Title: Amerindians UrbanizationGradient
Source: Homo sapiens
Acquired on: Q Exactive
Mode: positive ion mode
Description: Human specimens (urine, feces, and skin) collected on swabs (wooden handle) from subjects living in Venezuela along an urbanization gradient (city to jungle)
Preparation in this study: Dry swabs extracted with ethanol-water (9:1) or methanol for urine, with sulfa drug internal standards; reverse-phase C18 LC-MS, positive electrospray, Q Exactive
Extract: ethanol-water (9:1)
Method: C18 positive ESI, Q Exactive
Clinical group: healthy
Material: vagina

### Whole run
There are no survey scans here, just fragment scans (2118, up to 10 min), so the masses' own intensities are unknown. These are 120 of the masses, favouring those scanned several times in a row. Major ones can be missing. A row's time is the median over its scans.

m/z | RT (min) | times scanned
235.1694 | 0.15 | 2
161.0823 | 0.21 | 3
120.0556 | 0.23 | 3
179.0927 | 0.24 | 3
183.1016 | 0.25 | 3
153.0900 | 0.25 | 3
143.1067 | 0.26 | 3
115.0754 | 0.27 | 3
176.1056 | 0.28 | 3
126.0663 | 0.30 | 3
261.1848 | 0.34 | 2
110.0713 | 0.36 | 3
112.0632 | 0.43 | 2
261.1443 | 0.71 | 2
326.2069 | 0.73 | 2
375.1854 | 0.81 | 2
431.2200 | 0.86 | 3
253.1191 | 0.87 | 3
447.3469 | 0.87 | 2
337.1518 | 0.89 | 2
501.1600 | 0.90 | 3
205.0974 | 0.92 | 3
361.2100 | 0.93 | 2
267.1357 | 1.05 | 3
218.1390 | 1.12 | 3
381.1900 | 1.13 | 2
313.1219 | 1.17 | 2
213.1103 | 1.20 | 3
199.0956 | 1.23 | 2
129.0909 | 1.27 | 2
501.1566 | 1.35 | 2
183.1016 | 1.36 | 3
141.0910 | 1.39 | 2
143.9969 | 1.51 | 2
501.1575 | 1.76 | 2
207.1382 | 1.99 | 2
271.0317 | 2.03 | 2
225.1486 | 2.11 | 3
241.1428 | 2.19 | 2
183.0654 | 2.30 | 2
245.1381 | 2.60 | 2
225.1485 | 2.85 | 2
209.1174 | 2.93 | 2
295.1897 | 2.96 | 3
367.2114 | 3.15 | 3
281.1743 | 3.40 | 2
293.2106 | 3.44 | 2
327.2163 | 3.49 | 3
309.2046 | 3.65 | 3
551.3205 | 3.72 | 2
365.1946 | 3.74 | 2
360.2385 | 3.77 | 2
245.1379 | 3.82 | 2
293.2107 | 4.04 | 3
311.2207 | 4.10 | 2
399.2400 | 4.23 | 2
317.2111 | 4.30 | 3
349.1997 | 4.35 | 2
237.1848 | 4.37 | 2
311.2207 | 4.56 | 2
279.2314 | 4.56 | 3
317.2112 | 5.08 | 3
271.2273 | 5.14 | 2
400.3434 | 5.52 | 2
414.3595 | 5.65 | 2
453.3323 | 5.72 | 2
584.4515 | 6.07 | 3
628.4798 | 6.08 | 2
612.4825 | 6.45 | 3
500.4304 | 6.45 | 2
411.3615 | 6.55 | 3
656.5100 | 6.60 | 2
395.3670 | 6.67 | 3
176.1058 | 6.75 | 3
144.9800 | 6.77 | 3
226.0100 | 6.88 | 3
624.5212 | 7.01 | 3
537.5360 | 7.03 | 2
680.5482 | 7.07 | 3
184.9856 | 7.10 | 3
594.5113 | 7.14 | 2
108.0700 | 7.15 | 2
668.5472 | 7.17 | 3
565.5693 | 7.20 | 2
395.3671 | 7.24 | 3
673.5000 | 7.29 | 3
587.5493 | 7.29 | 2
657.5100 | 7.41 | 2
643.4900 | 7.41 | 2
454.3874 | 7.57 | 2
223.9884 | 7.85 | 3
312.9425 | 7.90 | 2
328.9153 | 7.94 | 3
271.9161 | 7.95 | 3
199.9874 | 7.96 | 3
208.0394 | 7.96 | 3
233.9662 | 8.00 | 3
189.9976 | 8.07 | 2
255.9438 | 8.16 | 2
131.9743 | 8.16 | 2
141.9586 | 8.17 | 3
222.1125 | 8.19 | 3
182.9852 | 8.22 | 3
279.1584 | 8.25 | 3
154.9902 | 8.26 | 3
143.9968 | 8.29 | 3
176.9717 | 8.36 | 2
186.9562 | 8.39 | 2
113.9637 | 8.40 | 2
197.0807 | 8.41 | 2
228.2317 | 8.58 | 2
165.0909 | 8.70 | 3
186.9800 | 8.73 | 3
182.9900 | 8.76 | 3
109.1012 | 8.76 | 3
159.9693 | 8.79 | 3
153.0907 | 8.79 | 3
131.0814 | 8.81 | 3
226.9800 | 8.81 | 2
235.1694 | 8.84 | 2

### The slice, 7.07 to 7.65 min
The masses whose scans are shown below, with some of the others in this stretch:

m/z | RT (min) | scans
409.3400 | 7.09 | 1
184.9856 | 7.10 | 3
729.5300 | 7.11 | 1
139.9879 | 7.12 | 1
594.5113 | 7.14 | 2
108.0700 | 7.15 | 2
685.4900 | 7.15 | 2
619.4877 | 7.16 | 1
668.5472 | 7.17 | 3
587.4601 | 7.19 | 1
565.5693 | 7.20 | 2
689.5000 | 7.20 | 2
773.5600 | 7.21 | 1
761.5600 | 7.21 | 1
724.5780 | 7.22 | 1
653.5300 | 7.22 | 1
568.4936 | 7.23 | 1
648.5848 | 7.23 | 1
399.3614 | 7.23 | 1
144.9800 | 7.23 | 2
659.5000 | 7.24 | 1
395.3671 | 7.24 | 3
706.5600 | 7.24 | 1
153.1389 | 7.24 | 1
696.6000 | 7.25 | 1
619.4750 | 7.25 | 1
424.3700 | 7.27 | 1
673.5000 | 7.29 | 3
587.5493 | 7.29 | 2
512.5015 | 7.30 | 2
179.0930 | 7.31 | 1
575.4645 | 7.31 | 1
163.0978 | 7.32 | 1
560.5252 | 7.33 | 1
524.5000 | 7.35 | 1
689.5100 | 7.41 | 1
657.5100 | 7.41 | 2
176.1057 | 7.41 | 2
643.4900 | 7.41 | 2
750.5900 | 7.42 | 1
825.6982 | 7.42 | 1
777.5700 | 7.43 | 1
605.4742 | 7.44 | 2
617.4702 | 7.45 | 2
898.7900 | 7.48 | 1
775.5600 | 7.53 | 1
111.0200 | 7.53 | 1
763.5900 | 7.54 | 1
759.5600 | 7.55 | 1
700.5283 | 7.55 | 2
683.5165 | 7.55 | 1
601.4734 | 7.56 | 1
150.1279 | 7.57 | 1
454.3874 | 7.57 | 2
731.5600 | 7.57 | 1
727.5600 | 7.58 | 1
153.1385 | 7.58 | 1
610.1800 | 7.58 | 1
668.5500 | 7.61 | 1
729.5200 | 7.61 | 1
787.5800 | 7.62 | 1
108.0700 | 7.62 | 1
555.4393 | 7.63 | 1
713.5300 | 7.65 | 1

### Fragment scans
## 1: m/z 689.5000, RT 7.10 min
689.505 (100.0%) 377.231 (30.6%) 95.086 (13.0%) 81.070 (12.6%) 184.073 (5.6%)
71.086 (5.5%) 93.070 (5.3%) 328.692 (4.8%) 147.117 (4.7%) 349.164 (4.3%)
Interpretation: Fragments with one fitting formula: 147.117 C11H15+, 95.086 C7H11+, 93.070 C7H9+, 81.070 C6H9+, 71.086 C5H11+.

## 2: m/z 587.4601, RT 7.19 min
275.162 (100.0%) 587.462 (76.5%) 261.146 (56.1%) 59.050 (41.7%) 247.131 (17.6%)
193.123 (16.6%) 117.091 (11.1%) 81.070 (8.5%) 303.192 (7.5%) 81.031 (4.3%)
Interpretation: Fragments with one fitting formula: 81.070 C6H9+, 59.050 C3H7O+.

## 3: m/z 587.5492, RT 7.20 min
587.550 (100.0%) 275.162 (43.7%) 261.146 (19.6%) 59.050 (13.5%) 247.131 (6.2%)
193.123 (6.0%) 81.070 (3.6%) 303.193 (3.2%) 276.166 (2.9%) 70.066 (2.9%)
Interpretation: Best ion formula, uncertain: C36H72N2NaO2+. This ion alone may not settle the call.

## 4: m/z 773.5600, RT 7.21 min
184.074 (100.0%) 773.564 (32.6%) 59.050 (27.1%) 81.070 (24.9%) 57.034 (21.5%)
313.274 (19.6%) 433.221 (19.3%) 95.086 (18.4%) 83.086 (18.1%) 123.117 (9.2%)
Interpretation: Fragments with one fitting formula: 123.117 C9H15+, 95.086 C7H11+, 83.086 C6H11+, 81.070 C6H9+, 59.050 C3H7O+, 57.034 C3H5O+.

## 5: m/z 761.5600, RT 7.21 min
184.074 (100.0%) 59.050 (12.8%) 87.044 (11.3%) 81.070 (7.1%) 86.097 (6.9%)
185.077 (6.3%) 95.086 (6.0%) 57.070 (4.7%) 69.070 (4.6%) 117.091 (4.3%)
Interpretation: Tentatively the lipid SM 39:7;O2 (C44H77N2O6P, [M+H]+).
Peak assignments: 57.070 C4H9+; 59.050 C3H7O+; 69.070 C5H9+; 81.070 C6H9+; 86.097 C5H12N+; 87.044 C4H7O2+; 95.086 C7H11+; 117.091 C6H13O2+; 184.074 C5H15NO4P+

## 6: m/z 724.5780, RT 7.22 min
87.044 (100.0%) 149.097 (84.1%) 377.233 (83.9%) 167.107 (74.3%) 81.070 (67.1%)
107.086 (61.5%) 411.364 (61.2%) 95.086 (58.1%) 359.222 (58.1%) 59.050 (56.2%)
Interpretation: Fragments with one fitting formula: 149.097 C10H13O+, 107.086 C8H11+, 95.086 C7H11+, 87.044 C4H7O2+, 81.070 C6H9+, 59.050 C3H7O+.

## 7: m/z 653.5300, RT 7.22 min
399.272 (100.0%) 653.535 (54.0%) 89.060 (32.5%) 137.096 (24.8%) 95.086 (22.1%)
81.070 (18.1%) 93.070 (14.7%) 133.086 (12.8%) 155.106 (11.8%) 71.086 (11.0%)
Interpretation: Fragments with one fitting formula: 137.096 C9H13O+, 95.086 C7H11+, 93.070 C7H9+, 89.060 C4H9O2+, 81.070 C6H9+, 71.086 C5H11+.

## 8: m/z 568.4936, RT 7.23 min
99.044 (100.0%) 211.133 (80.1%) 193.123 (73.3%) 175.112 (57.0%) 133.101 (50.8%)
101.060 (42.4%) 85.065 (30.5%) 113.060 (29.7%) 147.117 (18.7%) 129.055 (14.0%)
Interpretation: Ion formula C34H66NO5+; adduct and structure open. Class: Carboxylic acids and derivatives. This scan alone may not settle the call.
Peak assignments: 85.065 C5H9O+; 99.044 C5H7O2+; 101.060 C5H9O2+; 113.060 C6H9O2+; 129.055 C6H9O3+; 147.117 C11H15+; 175.112 C12H15O+; 193.123 C12H17O2+; 211.133 C12H19O3+

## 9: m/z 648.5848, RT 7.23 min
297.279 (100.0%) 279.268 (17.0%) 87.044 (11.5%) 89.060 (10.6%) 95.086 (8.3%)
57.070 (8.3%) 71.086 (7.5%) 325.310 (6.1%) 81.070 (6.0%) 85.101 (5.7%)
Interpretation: Fragments with one fitting formula: 95.086 C7H11+, 89.060 C4H9O2+, 87.044 C4H7O2+, 85.101 C6H13+, 81.070 C6H9+, 71.086 C5H11+, 57.070 C4H9+.

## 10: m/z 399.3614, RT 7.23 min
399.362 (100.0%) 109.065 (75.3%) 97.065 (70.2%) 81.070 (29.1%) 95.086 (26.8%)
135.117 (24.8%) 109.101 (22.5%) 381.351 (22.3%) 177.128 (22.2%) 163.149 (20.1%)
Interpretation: [M+H]+ of C28H46O; best candidate, uncertain: campest-4-en-3-one, CC(C)C(C)CCC(C)C1CCC2C3CCC4=CC(=O)CCC4(C)C3CCC12C. Class: Steroids and steroid derivatives.
Peak assignments: 81.070 C6H9+; 95.086 C7H11+; 97.065 C6H9O+; 109.065 C7H9O+; 109.101 C8H13+; 135.117 C10H15+; 163.149 C12H19+; 177.128 C12H17O+; 381.351 C28H45+; 399.362 precursor
Structure candidates for C28H46O [M+H]+, most likely first: 0.66 campest-4-en-3-one, CC(C)C(C)CCC(C)C1CCC2C3CCC4=CC(=O)CCC4(C)C3CCC12C; 0.03 CCC(C)CCCC(C)C1CCC2C3CCC4=CC(=O)CCC4(C)C3CCC12C; 0.31 not listed

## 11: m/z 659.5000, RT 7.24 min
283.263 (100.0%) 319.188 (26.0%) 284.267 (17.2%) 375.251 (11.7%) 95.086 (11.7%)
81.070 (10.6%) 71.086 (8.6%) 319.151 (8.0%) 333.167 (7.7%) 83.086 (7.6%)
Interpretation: Fragments with one fitting formula: 95.086 C7H11+, 83.086 C6H11+, 81.070 C6H9+, 71.086 C5H11+.

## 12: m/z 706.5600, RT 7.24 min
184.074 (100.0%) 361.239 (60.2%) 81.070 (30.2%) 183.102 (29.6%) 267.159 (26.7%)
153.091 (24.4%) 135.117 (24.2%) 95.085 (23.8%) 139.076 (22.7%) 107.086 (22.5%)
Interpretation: Fragments with one fitting formula: 135.117 C10H15+, 107.086 C8H11+, 95.085 C7H11+, 81.070 C6H9+.

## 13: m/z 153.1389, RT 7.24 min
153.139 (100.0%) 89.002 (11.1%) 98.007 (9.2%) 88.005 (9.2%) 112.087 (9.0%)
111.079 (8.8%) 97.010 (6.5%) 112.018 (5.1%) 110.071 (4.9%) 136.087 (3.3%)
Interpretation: Best ion formula, uncertain: C9H17N2+. This ion alone may not settle the call.

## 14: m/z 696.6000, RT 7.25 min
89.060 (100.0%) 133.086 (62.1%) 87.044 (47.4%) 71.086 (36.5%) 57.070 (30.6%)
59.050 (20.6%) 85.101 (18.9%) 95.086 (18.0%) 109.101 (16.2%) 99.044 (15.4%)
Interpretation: Fragments with one fitting formula: 109.101 C8H13+, 99.044 C5H7O2+, 95.086 C7H11+, 89.060 C4H9O2+, 87.044 C4H7O2+, 85.101 C6H13+, 71.086 C5H11+, 59.050 C3H7O+, 57.070 C4H9+.

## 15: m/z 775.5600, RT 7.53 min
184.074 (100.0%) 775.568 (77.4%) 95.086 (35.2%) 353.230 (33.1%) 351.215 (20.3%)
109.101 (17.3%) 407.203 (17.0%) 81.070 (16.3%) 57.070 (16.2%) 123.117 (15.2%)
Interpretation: Fragments with one fitting formula: 123.117 C9H15+, 109.101 C8H13+, 95.086 C7H11+, 81.070 C6H9+, 57.070 C4H9+.

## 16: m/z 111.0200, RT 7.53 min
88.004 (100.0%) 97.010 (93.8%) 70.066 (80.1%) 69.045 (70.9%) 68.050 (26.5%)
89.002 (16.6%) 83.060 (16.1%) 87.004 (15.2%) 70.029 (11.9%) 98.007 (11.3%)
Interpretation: Not annotated.

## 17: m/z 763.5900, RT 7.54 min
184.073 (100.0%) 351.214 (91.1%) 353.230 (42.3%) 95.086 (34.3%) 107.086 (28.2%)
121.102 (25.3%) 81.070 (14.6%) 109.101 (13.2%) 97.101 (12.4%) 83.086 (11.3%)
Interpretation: Fragments with one fitting formula: 109.101 C8H13+, 107.086 C8H11+, 97.101 C7H13+, 95.086 C7H11+, 83.086 C6H11+, 81.070 C6H9+.

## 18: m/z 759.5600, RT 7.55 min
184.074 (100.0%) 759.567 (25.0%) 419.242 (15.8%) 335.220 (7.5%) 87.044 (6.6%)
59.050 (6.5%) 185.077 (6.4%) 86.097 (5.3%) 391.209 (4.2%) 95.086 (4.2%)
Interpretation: Fragments with one fitting formula: 87.044 C4H7O2+, 86.097 C5H12N+, 59.050 C3H7O+.

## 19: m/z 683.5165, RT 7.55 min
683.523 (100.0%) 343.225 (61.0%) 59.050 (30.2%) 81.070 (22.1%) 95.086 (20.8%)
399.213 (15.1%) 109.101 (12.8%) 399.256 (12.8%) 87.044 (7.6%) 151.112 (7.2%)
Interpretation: Fragments with one fitting formula: 151.112 C10H15O+, 109.101 C8H13+, 95.086 C7H11+, 87.044 C4H7O2+, 81.070 C6H9+, 59.050 C3H7O+.

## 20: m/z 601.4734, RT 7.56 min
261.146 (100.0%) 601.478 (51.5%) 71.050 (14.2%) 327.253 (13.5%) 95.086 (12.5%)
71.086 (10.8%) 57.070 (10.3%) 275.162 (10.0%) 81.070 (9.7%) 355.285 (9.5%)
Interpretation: Fragments with one fitting formula: 95.086 C7H11+, 81.070 C6H9+, 71.086 C5H11+, 71.050 C4H7O+, 57.070 C4H9+.

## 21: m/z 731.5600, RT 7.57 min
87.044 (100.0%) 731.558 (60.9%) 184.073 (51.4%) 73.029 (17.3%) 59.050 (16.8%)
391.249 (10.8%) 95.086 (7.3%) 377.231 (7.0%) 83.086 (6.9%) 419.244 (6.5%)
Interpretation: Fragments with one fitting formula: 95.086 C7H11+, 87.044 C4H7O2+, 83.086 C6H11+, 73.029 C3H5O2+, 59.050 C3H7O+. Tentative formulas, best first: C48H75O5+ 0.32.

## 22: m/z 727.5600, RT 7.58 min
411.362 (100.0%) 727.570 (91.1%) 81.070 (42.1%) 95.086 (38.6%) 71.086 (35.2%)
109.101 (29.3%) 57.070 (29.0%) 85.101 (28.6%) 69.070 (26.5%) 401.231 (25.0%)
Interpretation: Fragments with one fitting formula: 109.101 C8H13+, 95.086 C7H11+, 85.101 C6H13+, 81.070 C6H9+, 71.086 C5H11+, 69.070 C5H9+, 57.070 C4H9+. Tentative formulas, best first: C44H75N2O6+ 0.09.

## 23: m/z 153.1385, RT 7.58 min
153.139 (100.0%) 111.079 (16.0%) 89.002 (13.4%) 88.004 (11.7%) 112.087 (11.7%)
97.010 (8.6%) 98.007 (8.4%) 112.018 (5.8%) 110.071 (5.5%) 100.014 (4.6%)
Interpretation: Ion formula C9H17N2+; adduct and structure open. This scan alone may not settle the call.

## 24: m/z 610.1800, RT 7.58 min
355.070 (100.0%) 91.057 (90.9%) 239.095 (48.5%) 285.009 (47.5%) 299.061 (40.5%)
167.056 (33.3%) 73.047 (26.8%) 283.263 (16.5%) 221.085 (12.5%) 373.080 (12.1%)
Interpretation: Likely siloxane background ion.

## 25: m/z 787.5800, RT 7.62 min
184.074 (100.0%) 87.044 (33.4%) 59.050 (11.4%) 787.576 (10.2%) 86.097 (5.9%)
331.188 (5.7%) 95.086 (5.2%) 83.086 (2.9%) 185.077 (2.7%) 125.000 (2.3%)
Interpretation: Fragments with one fitting formula: 95.086 C7H11+, 87.044 C4H7O2+, 86.097 C5H12N+, 59.050 C3H7O+.

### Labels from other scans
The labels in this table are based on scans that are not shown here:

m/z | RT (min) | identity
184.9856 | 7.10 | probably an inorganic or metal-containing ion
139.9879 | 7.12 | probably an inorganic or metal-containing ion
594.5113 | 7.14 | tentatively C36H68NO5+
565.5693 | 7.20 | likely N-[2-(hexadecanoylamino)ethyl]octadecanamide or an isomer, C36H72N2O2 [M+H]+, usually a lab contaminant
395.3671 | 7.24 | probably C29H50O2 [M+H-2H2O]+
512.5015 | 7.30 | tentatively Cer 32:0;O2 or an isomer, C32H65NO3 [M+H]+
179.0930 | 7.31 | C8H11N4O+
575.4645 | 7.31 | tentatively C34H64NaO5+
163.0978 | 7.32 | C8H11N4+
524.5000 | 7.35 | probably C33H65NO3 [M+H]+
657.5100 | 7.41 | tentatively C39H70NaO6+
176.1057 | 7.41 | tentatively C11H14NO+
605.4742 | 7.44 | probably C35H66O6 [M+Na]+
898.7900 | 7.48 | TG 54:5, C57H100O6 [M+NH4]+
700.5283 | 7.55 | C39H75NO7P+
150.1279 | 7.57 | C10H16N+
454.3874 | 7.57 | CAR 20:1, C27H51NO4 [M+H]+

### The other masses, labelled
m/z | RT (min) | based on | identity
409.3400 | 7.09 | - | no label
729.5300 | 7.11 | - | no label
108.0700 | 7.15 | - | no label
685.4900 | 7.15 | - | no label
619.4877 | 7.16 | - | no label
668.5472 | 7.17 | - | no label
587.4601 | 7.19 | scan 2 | no label
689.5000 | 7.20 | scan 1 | no label
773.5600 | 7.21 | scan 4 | no label
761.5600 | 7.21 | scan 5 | tentatively SM 39:7;O2, C44H77N2O6P [M+H]+
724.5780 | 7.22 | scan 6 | no label
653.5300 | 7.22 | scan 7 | no label
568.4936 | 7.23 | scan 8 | probably C34H66NO5+
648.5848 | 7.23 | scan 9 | no label
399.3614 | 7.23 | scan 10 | tentatively campest-4-en-3-one, C28H46O [M+H]+
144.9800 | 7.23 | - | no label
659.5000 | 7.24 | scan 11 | no label
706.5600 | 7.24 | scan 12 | no label
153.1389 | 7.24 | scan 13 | tentatively C9H17N2+
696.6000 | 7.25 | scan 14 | no label
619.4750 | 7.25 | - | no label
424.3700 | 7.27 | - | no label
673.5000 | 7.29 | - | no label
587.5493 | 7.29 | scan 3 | tentatively C36H72N2NaO2+
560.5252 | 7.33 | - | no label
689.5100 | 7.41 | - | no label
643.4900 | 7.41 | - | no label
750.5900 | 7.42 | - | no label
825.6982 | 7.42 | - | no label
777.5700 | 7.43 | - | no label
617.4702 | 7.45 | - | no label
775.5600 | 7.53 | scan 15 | no label
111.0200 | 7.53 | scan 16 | no label
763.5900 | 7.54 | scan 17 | no label
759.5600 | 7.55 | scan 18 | no label
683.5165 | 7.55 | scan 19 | no label
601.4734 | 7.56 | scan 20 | no label
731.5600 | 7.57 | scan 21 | no label
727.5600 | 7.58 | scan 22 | no label
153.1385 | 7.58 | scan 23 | probably C9H17N2+
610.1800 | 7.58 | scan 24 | probably a siloxane background ion
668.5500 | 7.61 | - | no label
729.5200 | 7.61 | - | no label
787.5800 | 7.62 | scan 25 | no label
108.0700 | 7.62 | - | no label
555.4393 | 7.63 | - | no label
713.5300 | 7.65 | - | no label